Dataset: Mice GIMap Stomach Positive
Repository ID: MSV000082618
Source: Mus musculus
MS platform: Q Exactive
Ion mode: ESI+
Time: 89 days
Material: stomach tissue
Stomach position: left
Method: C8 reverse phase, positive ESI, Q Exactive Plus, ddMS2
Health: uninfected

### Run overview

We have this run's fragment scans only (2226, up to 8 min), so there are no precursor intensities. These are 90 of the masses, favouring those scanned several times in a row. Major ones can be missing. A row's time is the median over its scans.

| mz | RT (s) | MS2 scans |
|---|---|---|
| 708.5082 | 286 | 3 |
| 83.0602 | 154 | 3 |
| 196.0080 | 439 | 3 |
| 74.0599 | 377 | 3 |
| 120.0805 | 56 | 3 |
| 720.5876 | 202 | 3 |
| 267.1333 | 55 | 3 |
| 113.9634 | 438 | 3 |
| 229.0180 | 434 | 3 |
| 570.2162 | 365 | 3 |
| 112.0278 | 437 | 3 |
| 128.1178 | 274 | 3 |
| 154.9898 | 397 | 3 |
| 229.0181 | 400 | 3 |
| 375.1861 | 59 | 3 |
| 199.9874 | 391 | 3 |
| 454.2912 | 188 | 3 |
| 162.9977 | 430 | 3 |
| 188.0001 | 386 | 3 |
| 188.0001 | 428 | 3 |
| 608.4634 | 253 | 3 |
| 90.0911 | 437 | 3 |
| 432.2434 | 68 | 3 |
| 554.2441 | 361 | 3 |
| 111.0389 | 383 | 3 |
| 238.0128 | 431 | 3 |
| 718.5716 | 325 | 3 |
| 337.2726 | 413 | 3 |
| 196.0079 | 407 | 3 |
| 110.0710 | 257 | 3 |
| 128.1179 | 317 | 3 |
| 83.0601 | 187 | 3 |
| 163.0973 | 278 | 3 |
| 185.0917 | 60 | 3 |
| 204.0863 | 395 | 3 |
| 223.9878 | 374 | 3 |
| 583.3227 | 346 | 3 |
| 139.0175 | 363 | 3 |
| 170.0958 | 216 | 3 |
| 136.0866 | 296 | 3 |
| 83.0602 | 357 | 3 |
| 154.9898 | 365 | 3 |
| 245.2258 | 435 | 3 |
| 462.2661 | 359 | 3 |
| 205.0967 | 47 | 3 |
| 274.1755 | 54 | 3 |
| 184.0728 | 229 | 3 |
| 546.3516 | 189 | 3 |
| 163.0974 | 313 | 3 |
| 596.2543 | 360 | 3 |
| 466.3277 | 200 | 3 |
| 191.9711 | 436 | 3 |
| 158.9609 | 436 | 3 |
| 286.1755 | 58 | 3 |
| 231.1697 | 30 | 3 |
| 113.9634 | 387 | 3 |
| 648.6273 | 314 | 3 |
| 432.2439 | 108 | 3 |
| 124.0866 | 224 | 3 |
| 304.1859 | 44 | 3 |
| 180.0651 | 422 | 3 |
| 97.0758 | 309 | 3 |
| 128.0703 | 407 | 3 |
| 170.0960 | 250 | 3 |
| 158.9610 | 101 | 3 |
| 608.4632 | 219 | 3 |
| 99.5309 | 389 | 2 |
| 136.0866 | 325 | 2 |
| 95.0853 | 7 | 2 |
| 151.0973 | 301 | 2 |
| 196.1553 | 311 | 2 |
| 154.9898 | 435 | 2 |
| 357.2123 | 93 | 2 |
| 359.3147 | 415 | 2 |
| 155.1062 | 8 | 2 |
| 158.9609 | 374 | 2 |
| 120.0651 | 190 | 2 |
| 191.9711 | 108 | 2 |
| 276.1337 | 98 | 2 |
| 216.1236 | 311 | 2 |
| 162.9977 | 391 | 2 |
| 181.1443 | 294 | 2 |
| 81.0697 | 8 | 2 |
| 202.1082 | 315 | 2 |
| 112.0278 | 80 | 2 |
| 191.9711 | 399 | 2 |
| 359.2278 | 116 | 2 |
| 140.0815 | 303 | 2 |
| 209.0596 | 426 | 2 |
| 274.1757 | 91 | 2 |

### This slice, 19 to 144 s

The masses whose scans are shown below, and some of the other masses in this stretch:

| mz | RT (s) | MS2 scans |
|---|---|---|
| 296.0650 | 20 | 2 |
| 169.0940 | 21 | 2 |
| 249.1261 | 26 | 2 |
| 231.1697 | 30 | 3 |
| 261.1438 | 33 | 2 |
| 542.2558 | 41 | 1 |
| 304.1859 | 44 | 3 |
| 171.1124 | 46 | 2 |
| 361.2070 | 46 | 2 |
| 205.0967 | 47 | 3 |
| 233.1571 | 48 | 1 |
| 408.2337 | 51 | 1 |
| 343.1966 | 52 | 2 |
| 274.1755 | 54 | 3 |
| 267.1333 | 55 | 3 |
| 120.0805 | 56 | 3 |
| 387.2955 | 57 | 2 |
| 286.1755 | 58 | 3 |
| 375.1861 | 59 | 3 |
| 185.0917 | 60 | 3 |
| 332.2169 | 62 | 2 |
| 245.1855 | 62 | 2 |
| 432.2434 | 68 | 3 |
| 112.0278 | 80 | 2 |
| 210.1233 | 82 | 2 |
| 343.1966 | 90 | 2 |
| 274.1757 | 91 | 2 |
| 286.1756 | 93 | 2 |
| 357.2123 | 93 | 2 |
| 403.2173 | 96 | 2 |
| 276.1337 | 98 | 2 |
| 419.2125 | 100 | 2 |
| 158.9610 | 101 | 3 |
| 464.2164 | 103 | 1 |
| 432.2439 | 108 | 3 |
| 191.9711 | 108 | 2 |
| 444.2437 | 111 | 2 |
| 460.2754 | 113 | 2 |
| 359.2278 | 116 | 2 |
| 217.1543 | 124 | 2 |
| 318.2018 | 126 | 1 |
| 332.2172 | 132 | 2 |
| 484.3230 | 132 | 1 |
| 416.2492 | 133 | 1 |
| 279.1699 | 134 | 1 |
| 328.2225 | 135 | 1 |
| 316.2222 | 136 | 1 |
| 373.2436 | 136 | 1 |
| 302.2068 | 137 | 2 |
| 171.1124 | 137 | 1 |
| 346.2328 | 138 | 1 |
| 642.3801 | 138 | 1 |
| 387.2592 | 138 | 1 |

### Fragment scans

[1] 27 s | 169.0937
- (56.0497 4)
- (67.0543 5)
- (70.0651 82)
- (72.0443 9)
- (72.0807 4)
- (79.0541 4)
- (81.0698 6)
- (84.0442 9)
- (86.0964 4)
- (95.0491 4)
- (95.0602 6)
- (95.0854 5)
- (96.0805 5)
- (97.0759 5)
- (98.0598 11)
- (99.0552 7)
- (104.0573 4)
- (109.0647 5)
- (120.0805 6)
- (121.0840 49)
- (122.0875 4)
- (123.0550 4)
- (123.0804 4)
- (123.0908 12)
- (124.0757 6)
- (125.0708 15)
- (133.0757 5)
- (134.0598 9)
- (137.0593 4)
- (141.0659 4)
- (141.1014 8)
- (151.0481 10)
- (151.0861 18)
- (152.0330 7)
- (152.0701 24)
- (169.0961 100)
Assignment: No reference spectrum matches. No formula scored well. Low-mass fragments fit 125.0708 C6H9N2O+, 97.0759 C5H9N2+, 96.0805 C6H10N+, 95.0854 C7H11+, 95.0602 C5H7N2+, 72.0807 C4H10N+, 72.0443 C3H6NO+, 70.0651 C4H8N+.

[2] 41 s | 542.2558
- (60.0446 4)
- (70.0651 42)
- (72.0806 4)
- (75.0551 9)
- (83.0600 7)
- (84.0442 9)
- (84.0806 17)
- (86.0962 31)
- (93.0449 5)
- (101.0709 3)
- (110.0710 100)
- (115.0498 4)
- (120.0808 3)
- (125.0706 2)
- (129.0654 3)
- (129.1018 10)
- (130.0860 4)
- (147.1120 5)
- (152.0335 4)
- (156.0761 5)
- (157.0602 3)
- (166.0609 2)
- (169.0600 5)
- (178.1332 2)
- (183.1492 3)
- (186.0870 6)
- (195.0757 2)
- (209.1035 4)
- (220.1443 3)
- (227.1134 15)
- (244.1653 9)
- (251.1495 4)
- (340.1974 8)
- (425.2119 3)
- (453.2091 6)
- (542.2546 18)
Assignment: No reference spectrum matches. No formula scored well. Low-mass fragments fit 169.0600 C7H9N2O3+, 129.1018 C6H13N2O+, 110.0710 C5H8N3+, 93.0449 C5H5N2+, 86.0962 C5H12N+, 84.0806 C5H10N+, 84.0442 C4H6NO+, 83.0600 C4H7N2+, 75.0551 C2H7N2O+, 70.0651 C4H8N+.

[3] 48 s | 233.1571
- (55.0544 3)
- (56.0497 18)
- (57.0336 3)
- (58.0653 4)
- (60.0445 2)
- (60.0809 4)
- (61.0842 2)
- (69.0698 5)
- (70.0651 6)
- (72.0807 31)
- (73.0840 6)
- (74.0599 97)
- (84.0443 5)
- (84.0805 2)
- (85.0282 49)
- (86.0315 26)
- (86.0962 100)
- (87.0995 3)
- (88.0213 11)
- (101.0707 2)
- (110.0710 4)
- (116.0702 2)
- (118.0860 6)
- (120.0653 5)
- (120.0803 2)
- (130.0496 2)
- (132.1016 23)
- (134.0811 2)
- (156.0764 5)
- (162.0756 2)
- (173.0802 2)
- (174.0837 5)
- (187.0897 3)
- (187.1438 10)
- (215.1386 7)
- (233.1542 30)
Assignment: Ion formula C11H22NO4+; adduct and structure open. What was isolated is the M+1 isotope of that ion.

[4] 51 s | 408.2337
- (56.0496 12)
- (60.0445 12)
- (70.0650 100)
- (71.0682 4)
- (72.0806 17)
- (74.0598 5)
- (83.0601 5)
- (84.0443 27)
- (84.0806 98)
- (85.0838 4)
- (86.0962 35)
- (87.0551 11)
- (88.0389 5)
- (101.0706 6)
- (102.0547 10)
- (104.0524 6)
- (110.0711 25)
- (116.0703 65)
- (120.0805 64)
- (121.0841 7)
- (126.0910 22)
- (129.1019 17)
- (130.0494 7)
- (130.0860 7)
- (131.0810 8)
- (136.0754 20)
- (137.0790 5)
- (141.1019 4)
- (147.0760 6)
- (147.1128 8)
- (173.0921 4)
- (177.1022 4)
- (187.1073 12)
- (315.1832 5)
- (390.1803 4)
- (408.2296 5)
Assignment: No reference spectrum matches. No formula scored well. Low-mass fragments fit 147.1128 C6H15N2O2+, 147.0760 C5H11N2O3+, 136.0754 C8H10NO+, 131.0810 C5H11N2O2+, 130.0860 C6H12NO2+, 130.0494 C5H8NO3+, 129.1019 C6H13N2O+, 126.0910 C7H12NO+, 120.0805 C8H10N+, 116.0703 C5H10NO2+, 110.0711 C5H8N3+, 102.0547 C4H8NO2+, 101.0706 C4H9N2O+, 87.0551 C3H7N2O+, 86.0962 C5H12N+, 84.0806 C5H10N+, 84.0443 C4H6NO+, 72.0806 C4H10N+, 70.0650 C4H8N+, 60.0445 C2H6NO+, 56.0496 C3H6N+.

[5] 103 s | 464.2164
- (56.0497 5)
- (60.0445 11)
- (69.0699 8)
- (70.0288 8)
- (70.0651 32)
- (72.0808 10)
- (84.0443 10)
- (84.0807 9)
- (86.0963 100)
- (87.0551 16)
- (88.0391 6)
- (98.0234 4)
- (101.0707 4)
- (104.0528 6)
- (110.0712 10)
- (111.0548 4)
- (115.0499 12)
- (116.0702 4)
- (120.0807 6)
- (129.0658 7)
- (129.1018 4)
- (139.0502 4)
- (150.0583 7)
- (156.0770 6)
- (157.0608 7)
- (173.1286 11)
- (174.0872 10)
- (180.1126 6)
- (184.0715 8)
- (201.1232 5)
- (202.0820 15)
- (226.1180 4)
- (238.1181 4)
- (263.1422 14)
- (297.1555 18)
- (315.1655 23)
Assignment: Ion C18H34N5O7S+, likely [M+H]+ of C18H33N5O7S; structure open.
Annotated peaks: 315.1655 = C13H23N4O5+ (C5H11NO2S lost); 297.1555 = C13H21N4O4+ (C5H13NO3S lost); 263.1422 = C11H23N2O3S+; 238.1181 = C11H16N3O3+; 202.0820 = C7H12N3O4+; 201.1232 = C9H17N2O3+; 184.0715 = C7H10N3O3+; 180.1126 = C9H14N3O+; 174.0872 = C6H12N3O3+; 173.1286 = C8H17N2O2+; 157.0608 = C6H9N2O3+; 156.0770 = C6H10N3O2+; 150.0583 = C5H12NO2S+; 129.1018 = C6H13N2O+; 129.0658 = C5H9N2O2+; 120.0807 = C8H10N+; 116.0702 = C5H10NO2+; 115.0499 = C4H7N2O2+; 110.0712 = C5H8N3+; 104.0528 = C4H10NS+; 88.0391 = C3H6NO2+; 87.0551 = C3H7N2O+; 86.0963 = C5H12N+; 84.0807 = C5H10N+; 84.0443 = C4H6NO+; 72.0808 = C4H10N+; 70.0651 = C4H8N+; 70.0288 = C3H4NO+; 69.0699 = C5H9+; 60.0445 = C2H6NO+; 56.0497 = C3H6N+
Chance of each structure for C18H33N5O7S [M+H]+: CCC(C)C(NC(=O)C(CO)NC(=O)C(N)CC(N)=O)C(=O)NC(CCSC)C(=O)O (in silico), p=0.10; CSCCC(NC(=O)C(CC(C)C)NC(=O)C(CO)NC(=O)C(N)CC(N)=O)C(=O)O (in silico), p=0.06; other, p=0.84

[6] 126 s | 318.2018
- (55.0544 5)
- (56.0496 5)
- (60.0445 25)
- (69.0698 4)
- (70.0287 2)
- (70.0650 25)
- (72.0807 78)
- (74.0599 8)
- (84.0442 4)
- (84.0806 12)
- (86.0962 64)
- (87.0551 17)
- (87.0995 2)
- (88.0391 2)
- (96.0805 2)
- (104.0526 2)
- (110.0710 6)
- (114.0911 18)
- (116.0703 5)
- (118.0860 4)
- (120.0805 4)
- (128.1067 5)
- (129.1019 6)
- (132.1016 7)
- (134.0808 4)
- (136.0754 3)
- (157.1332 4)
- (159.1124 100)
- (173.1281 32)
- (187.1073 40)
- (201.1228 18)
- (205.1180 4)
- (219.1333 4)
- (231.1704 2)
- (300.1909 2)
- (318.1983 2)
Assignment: Ion C14H28N3O5+, likely [M+H]+ of C14H27N3O5; structure open.
Annotated peaks: 318.1983 = precursor; 201.1228 = C9H17N2O3+ (C5H11NO2 lost); 187.1073 = C8H15N2O3+ (C6H13NO2 lost); 173.1281 = C8H17N2O2+ (C6H11NO3 lost); 159.1124 = C7H15N2O2+ (C7H13NO3 lost); 157.1332 = C8H17N2O+ (C6H11NO4 lost); 132.1016 = C6H14NO2+ (C8H14N2O3 lost); 129.1019 = C6H13N2O+ (C8H15NO4 lost); 128.1067 = C7H14NO+ (C7H14N2O4 lost); 120.0805 = C8H10N+; 116.0703 = C5H10NO2+; 114.0911 = C6H12NO+; 110.0710 = C5H8N3+; 87.0551 = C3H7N2O+; 86.0962 = C5H12N+; 84.0806 = C5H10N+; 74.0599 = C3H8NO+; 72.0807 = C4H10N+; 70.0650 = C4H8N+; 60.0445 = C2H6NO+; 56.0496 = C3H6N+; 55.0544 = C4H7+
Chance of each structure for C14H27N3O5 [M+H]+: Ser-Val-Ile, CCC(C)C(NC(=O)C(NC(=O)C(N)CO)C(C)C)C(=O)O, p=0.20; Ser-Val-Leu, CC(C)CC(NC(=O)C(NC(=O)C(N)CO)C(C)C)C(=O)O, p=0.15; Ser-Leu-Val, CC(C)CC(NC(=O)C(N)CO)C(=O)NC(C(=O)O)C(C)C, p=0.07; other, p=0.58

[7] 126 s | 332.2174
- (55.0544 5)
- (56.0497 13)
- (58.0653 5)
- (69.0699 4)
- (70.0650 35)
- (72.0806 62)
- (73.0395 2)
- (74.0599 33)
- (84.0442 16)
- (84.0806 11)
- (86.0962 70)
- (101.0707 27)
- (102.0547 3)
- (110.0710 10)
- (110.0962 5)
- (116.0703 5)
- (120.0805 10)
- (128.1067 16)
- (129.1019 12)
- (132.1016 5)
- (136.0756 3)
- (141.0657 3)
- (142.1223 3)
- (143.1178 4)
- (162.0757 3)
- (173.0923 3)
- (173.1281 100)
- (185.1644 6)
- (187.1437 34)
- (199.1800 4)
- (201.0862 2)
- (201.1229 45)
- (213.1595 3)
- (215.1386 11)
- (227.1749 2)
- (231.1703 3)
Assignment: Ion C15H30N3O5+, likely [M+H]+ of C15H29N3O5; structure open.
Annotated peaks: 215.1386 = C10H19N2O3+ (C5H11NO2 lost); 201.1229 = C9H17N2O3+ (C6H13NO2 lost); 199.1800 = C11H23N2O+ (C4H7NO4 lost); 187.1437 = C9H19N2O2+ (C6H11NO3 lost); 185.1644 = C10H21N2O+ (C5H9NO4 lost); 173.1281 = C8H17N2O2+ (C7H13NO3 lost); 132.1016 = C6H14NO2+; 129.1019 = C6H13N2O+; 128.1067 = C7H14NO+; 120.0805 = C8H10N+; 116.0703 = C5H10NO2+; 110.0962 = C7H12N+; 110.0710 = C5H8N3+; 101.0707 = C4H9N2O+; 86.0962 = C5H12N+; 84.0806 = C5H10N+; 84.0442 = C4H6NO+; 74.0599 = C3H8NO+; 72.0806 = C4H10N+; 70.0650 = C4H8N+; 58.0653 = C3H8N+; 56.0497 = C3H6N+; 55.0544 = C4H7+
Chance of each structure for C15H29N3O5 [M+H]+: Thr-Val-Leu, CC(C)CC(NC(=O)C(NC(=O)C(N)C(C)O)C(C)C)C(=O)O, p=0.20; Thr-Val-Ile, CCC(C)C(NC(=O)C(NC(=O)C(N)C(C)O)C(C)C)C(=O)O, p=0.14; other, p=0.66

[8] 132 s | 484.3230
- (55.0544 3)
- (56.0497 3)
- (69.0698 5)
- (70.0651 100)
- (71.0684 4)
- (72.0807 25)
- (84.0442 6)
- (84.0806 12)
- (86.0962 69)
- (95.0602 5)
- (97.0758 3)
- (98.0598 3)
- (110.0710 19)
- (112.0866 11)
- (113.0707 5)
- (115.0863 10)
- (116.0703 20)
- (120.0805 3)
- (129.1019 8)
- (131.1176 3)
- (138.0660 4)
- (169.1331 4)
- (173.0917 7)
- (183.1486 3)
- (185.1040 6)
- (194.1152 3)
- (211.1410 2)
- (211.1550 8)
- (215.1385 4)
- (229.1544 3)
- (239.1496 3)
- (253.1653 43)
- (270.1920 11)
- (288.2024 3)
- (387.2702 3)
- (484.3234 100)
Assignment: Ion C22H42N7O5+, likely [M+H]+ of C22H41N7O5; structure open. This scan alone may not settle the call.
Annotated peaks: 484.3234 = precursor; 270.1920 = C12H24N5O2+; 253.1653 = C12H21N4O2+; 211.1550 = C10H19N4O+; 173.0917 = C7H13N2O3+; 169.1331 = C9H17N2O+; 138.0660 = C6H8N3O+; 129.1019 = C6H13N2O+; 116.0703 = C5H10NO2+; 115.0863 = C5H11N2O+; 113.0707 = C5H9N2O+; 112.0866 = C5H10N3+; 110.0710 = C5H8N3+; 95.0602 = C5H7N2+; 86.0962 = C5H12N+; 84.0806 = C5H10N+; 84.0442 = C4H6NO+; 72.0807 = C4H10N+; 70.0651 = C4H8N+; 69.0698 = C5H9+

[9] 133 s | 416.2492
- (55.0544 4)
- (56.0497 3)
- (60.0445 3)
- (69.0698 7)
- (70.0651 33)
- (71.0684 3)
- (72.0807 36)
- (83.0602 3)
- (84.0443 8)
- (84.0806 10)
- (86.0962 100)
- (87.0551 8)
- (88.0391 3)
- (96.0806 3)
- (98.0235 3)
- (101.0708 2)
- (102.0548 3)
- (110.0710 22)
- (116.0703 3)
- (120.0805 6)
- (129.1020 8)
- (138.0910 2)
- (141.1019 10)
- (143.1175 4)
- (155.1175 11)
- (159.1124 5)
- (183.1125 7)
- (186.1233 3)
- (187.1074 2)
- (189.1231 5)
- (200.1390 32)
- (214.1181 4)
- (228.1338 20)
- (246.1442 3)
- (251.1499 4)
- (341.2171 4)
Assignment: Ion C18H34N5O6+, likely [M+H]+ of C18H33N5O6; structure open. Likely class: Polypeptides.
Annotated peaks: 251.1499 = C12H19N4O2+ (C6H15NO4 lost); 228.1338 = C10H18N3O3+ (C8H16N2O3 lost); 200.1390 = C9H18N3O2+; 189.1231 = C8H17N2O3+; 183.1125 = C9H15N2O2+; 159.1124 = C7H15N2O2+; 155.1175 = C8H15N2O+; 143.1175 = C7H15N2O+; 141.1019 = C7H13N2O+; 129.1020 = C6H13N2O+; 120.0805 = C8H10N+; 110.0710 = C5H8N3+; 87.0551 = C3H7N2O+; 86.0962 = C5H12N+; 84.0806 = C5H10N+; 84.0443 = C4H6NO+; 72.0807 = C4H10N+; 70.0651 = C4H8N+; 69.0698 = C5H9+

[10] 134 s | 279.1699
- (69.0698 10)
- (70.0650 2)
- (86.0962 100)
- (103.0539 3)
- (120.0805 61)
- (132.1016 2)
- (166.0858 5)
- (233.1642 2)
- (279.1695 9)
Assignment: [M+H]+ of C15H22N2O3; a weak lead is H-Leu-Phe-OH, CC(C)CC(N)C(=O)NC(Cc1ccccc1)C(=O)O or something close to it.
Annotated peaks: 279.1695 = precursor; 166.0858 = C9H12NO2+ (C6H11NO lost); 120.0805 = C8H10N+ (C7H13NO3 lost); 86.0962 = C5H12N+ (C10H11NO3 lost); 69.0698 = C5H9+

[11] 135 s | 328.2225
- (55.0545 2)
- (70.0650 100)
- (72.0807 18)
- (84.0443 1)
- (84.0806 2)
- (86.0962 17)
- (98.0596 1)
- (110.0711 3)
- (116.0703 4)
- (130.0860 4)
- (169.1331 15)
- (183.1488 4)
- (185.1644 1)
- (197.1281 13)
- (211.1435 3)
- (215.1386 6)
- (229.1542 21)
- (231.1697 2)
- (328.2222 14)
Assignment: [M+H]+ of C16H29N3O4; a weak lead is Diprotin B, CC(C)CC(NC(=O)C1CCCN1C(=O)C(N)C(C)C)C(=O)O or something close to it. Likely class: Carboxylic acids and derivatives.
Annotated peaks: 328.2222 = precursor; 229.1542 = C11H21N2O3+ (C5H9NO lost); 215.1386 = C10H19N2O3+ (C6H11NO lost); 197.1281 = C10H17N2O2+ (C6H13NO2 lost); 183.1488 = C10H19N2O+ (C6H11NO3 lost); 169.1331 = C9H17N2O+ (C7H13NO3 lost); 130.0860 = C6H12NO2+ (C10H18N2O2 lost); 116.0703 = C5H10NO2+; 86.0962 = C5H12N+; 72.0807 = C4H10N+; 70.0650 = C4H8N+
Chance of each structure for C16H29N3O4 [M+H]+: Diprotin B, CC(C)CC(NC(=O)C1CCCN1C(=O)C(N)C(C)C)C(=O)O, p=0.30; CCC(C)C(NC(=O)C1CCCN1C(=O)C(N)C(C)C)C(=O)O, p=0.11; other, p=0.59

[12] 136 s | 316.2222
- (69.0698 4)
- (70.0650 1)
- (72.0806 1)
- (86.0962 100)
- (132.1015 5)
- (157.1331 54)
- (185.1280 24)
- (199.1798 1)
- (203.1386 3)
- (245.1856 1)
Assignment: Ion C15H30N3O4+, likely [M+H]+ of C15H29N3O4; structure open.
Annotated peaks: 185.1280 = C9H17N2O2+ (C6H13NO2 lost); 157.1331 = C8H17N2O+ (C7H13NO3 lost); 132.1015 = C6H14NO2+ (C9H16N2O2 lost); 86.0962 = C5H12N+; 69.0698 = C5H9+
Chance of each structure for C15H29N3O4 [M+H]+: Ala-Ile-Ile, CCC(C)C(NC(=O)C(NC(=O)C(C)N)C(C)CC)C(=O)O, p=0.08; Ala-Ile-Leu, CCC(C)C(NC(=O)C(C)N)C(=O)NC(CC(C)C)C(=O)O, p=0.06; Ala-Leu-Ile, CCC(C)C(NC(=O)C(CC(C)C)NC(=O)C(C)N)C(=O)O, p=0.05; Ala-Leu-Leu, CC(C)CC(NC(=O)C(CC(C)C)NC(=O)C(C)N)C(=O)O, p=0.03; other, p=0.78

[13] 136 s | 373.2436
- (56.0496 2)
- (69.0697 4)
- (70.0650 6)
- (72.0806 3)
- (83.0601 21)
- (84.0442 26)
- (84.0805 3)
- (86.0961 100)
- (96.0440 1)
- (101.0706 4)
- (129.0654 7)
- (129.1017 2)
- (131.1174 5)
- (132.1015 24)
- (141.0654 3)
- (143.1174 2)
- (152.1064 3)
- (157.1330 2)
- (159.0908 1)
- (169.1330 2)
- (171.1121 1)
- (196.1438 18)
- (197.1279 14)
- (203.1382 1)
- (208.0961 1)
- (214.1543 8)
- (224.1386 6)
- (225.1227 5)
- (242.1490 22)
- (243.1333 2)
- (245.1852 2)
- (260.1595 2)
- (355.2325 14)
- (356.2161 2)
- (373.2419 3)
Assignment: Ion C17H33N4O5+, likely [M+H]+ of C17H32N4O5; structure open.
Annotated peaks: 373.2419 = precursor; 355.2325 = C17H31N4O4+ (H2O lost); 242.1490 = C11H20N3O3+ (C6H13NO2 lost); 225.1227 = C11H17N2O3+ (C6H16N2O2 lost); 224.1386 = C11H18N3O2+ (C6H15NO3 lost); 214.1543 = C10H20N3O2+ (C7H13NO3 lost); 197.1279 = C10H17N2O2+ (C7H16N2O3 lost); 196.1438 = C10H18N3O+ (C7H15NO4 lost); 132.1015 = C6H14NO2+; 131.1174 = C6H15N2O+; 129.0654 = C5H9N2O2+; 101.0706 = C4H9N2O+; 86.0961 = C5H12N+; 84.0442 = C4H6NO+; 83.0601 = C4H7N2+; 70.0650 = C4H8N+; 69.0697 = C5H9+
Chance of each structure for C17H32N4O5 [M+H]+: Gln-Ile-Leu, CCC(C)C(NC(=O)C(N)CCC(N)=O)C(=O)NC(CC(C)C)C(=O)O, p=0.08; Gln-Leu-Ile, CCC(C)C(NC(=O)C(CC(C)C)NC(=O)C(N)CCC(N)=O)C(=O)O, p=0.05; Gln-Leu-Leu, CC(C)CC(NC(=O)C(CC(C)C)NC(=O)C(N)CCC(N)=O)C(=O)O, p=0.05; other, p=0.82

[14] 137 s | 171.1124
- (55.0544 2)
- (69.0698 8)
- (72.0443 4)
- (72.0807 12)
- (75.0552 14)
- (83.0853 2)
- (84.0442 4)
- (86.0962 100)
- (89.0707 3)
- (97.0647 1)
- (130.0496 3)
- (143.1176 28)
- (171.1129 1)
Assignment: Ion formula C8H15N2O2+; adduct and structure open. Likely class: Carboxylic acids and derivatives.
Annotated peaks: 171.1129 = precursor; 143.1176 = C7H15N2O+ (CO lost); 86.0962 = C5H12N+ (C3H3NO2 lost); 84.0442 = C4H6NO+ (C4H9NO lost); 75.0552 = C2H7N2O+ (C6H8O lost); 72.0807 = C4H10N+ (C4H5NO2 lost); 72.0443 = C3H6NO+ (C5H9NO lost); 69.0698 = C5H9+ (C3H6N2O2 lost)

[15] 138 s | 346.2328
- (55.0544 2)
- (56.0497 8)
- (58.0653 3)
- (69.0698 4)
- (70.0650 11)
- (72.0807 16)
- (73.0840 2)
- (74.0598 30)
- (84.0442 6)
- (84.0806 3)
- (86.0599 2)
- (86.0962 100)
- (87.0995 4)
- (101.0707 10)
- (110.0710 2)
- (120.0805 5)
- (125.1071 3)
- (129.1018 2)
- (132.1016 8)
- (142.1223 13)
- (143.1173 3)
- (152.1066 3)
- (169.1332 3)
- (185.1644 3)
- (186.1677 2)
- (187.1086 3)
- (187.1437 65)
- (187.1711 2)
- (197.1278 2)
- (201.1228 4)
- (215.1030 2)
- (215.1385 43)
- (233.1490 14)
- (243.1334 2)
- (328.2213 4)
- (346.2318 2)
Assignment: Ion C16H32N3O5+, likely [M+H]+ of C16H31N3O5; structure open. Likely class: Polypeptides.
Annotated peaks: 346.2318 = precursor; 328.2213 = C16H30N3O4+ (H2O lost); 233.1490 = C10H21N2O4+ (C6H11NO lost); 215.1385 = C10H19N2O3+ (C6H13NO2 lost); 187.1437 = C9H19N2O2+ (C7H13NO3 lost); 142.1223 = C8H16NO+; 132.1016 = C6H14NO2+; 120.0805 = C8H10N+; 101.0707 = C4H9N2O+; 86.0962 = C5H12N+; 84.0442 = C4H6NO+; 74.0598 = C3H8NO+; 72.0807 = C4H10N+; 70.0650 = C4H8N+; 56.0497 = C3H6N+
Chance of each structure for C16H31N3O5 [M+H]+: Thr-Ile-Ile, CCC(C)C(NC(=O)C(NC(=O)C(N)C(C)O)C(C)CC)C(=O)O, p=0.13; Thr-Ile-Leu, CCC(C)C(NC(=O)C(N)C(C)O)C(=O)NC(CC(C)C)C(=O)O, p=0.07; Thr-Leu-Ile, CCC(C)C(NC(=O)C(CC(C)C)NC(=O)C(N)C(C)O)C(=O)O, p=0.05; other, p=0.75

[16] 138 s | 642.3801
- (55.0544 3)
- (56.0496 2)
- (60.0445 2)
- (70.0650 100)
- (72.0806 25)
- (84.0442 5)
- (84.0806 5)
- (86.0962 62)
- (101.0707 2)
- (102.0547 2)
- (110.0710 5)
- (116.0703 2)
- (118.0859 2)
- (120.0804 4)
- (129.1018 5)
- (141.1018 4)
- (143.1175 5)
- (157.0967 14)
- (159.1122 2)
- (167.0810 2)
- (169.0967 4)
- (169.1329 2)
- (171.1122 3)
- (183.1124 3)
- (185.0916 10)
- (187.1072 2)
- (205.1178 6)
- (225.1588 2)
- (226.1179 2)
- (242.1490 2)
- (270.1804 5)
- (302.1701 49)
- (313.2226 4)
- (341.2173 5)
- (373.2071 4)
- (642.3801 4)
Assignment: Ion C29H52N7O9+, likely [M+H]+ of C29H51N7O9; structure open.
Annotated peaks: 642.3801 = precursor; 373.2071 = C16H29N4O6+; 302.1701 = C13H24N3O5+; 270.1804 = C13H24N3O3+; 205.1178 = C8H17N2O4+; 185.0916 = C8H13N2O3+; 157.0967 = C7H13N2O2+; 143.1175 = C7H15N2O+; 141.1018 = C7H13N2O+; 129.1018 = C6H13N2O+; 110.0710 = C5H8N3+; 86.0962 = C5H12N+; 84.0806 = C5H10N+; 84.0442 = C4H6NO+; 72.0806 = C4H10N+; 70.0650 = C4H8N+
Chance of each structure for C29H51N7O9 [M+H]+: CC(C)CC(N)C(=O)NCC(=O)NC(C(=O)NC(C)C(=O)N1CCCC1C(=O)NC(CO)C(=O)NC(C(=O)O)C(C)C)C(C)C (in silico), p=0.15; other, p=0.85

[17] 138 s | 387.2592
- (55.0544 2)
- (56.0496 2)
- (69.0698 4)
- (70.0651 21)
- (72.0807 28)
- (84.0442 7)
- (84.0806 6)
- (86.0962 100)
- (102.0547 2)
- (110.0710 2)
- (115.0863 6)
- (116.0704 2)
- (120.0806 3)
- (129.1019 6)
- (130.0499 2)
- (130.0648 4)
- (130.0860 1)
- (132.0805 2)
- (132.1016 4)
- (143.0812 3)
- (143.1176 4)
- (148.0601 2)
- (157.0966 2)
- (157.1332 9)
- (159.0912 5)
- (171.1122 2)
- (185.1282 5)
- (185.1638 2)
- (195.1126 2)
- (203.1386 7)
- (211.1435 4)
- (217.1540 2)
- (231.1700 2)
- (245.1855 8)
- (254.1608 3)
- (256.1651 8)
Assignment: Ion C18H35N4O5+, likely [M+H]+ of C18H34N4O5; structure open.
Annotated peaks: 256.1651 = C12H22N3O3+ (C6H13NO2 lost); 245.1855 = C12H25N2O3+ (C6H10N2O2 lost); 203.1386 = C9H19N2O3+ (C9H16N2O2 lost); 185.1282 = C9H17N2O2+; 159.0912 = C10H11N2+; 157.1332 = C8H17N2O+; 143.1176 = C7H15N2O+; 130.0648 = C9H8N+; 129.1019 = C6H13N2O+; 115.0863 = C5H11N2O+; 86.0962 = C5H12N+; 84.0806 = C5H10N+; 84.0442 = C4H6NO+; 72.0807 = C4H10N+; 70.0651 = C4H8N+
Chance of each structure for C18H34N4O5 [M+H]+: CCC(C)C(N)C(=O)NC(C)C(=O)NC(C)C(=O)NC(C(=O)O)C(C)CC, p=0.09; CCC(C)C(NC(=O)C(NC(=O)C(C)NC(=O)C(C)N)C(C)CC)C(=O)O, p=0.06; CCC(C)C(NC(=O)C(C)NC(=O)C(C)NC(=O)C(N)CC(C)C)C(=O)O (in silico), p=0.03; other, p=0.82

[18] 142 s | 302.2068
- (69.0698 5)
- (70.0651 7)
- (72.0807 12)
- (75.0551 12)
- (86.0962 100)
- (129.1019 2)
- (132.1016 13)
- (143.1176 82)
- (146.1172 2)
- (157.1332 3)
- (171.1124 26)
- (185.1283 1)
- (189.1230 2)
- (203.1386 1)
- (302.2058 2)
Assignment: Ion C14H28N3O4+, likely [M+H]+ of C14H27N3O4; structure open.
Annotated peaks: 302.2058 = precursor; 171.1124 = C8H15N2O2+ (C6H13NO2 lost); 143.1176 = C7H15N2O+ (C7H13NO3 lost); 132.1016 = C6H14NO2+ (C8H14N2O2 lost); 86.0962 = C5H12N+; 75.0551 = C2H7N2O+; 72.0807 = C4H10N+; 70.0651 = C4H8N+; 69.0698 = C5H9+
Chance of each structure for C14H27N3O4 [M+H]+: Gly-Ile-Ile, CCC(C)C(NC(=O)C(NC(=O)CN)C(C)CC)C(=O)O, p=0.17; Gly-Leu-Ile, CCC(C)C(NC(=O)C(CC(C)C)NC(=O)CN)C(=O)O, p=0.05; Gly-Ile-Leu, CCC(C)C(NC(=O)CN)C(=O)NC(CC(C)C)C(=O)O, p=0.04; other, p=0.74

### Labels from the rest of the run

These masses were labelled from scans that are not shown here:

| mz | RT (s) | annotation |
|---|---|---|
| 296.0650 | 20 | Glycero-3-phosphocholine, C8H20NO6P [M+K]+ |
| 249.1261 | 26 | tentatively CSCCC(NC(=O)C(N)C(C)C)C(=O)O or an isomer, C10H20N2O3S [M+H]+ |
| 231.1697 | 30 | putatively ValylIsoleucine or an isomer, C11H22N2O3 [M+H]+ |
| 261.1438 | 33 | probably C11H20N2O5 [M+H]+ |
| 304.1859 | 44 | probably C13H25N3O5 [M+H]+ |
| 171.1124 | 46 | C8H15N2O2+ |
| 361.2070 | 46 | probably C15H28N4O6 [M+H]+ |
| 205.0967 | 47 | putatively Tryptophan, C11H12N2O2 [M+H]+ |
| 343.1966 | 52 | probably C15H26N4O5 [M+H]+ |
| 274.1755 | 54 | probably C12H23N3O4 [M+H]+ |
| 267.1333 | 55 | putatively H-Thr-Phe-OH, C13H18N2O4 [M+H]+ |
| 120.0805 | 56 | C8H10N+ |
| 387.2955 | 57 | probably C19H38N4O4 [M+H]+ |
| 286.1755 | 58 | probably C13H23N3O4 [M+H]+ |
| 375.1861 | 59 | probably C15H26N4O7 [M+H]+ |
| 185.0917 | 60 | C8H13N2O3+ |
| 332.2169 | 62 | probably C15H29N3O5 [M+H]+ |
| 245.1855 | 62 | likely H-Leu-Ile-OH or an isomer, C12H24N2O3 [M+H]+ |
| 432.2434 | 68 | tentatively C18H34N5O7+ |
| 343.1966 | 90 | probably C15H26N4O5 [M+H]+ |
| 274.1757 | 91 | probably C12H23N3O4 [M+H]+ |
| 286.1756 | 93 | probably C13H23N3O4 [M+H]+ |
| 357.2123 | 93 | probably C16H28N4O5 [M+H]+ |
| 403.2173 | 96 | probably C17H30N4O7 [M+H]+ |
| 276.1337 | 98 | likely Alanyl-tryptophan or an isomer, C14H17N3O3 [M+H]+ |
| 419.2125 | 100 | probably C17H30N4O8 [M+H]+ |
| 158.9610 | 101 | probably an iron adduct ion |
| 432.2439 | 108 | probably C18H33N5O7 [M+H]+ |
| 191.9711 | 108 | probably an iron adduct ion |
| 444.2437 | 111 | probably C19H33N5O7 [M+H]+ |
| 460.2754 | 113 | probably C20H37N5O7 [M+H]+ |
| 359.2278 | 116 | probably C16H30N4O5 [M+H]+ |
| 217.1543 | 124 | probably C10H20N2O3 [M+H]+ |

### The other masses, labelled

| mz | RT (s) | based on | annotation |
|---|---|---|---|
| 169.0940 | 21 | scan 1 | unassigned |
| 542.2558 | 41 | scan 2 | unassigned |
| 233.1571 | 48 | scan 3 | perhaps an isotope peak of C11H22NO4+ |
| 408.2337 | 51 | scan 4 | unassigned |
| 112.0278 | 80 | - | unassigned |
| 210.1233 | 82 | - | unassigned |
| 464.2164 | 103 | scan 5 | probably C18H33N5O7S [M+H]+ |
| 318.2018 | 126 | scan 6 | probably C14H27N3O5 [M+H]+ |
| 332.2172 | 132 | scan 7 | probably C15H29N3O5 [M+H]+ |
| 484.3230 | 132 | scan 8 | probably C22H41N7O5 [M+H]+ |
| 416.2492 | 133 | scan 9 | probably C18H33N5O6 [M+H]+ |
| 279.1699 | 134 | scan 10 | tentatively H-Leu-Phe-OH or an isomer, C15H22N2O3 [M+H]+ |
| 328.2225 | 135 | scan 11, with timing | tentatively Diprotin B or an isomer, C16H29N3O4 [M+H]+, though it may just be [M+H-H2O]+ of the molecule that gives 346.2328 (C16H31N3O5) |
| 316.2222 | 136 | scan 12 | probably C15H29N3O4 [M+H]+ |
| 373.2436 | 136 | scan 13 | probably C17H32N4O5 [M+H]+ |
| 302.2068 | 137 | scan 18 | probably C14H27N3O4 [M+H]+ |
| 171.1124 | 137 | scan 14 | C8H15N2O2+ |
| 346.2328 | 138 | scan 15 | probably C16H31N3O5 [M+H]+ |
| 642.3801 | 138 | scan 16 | probably C29H51N7O9 [M+H]+ |
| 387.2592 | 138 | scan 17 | probably C18H34N4O5 [M+H]+ |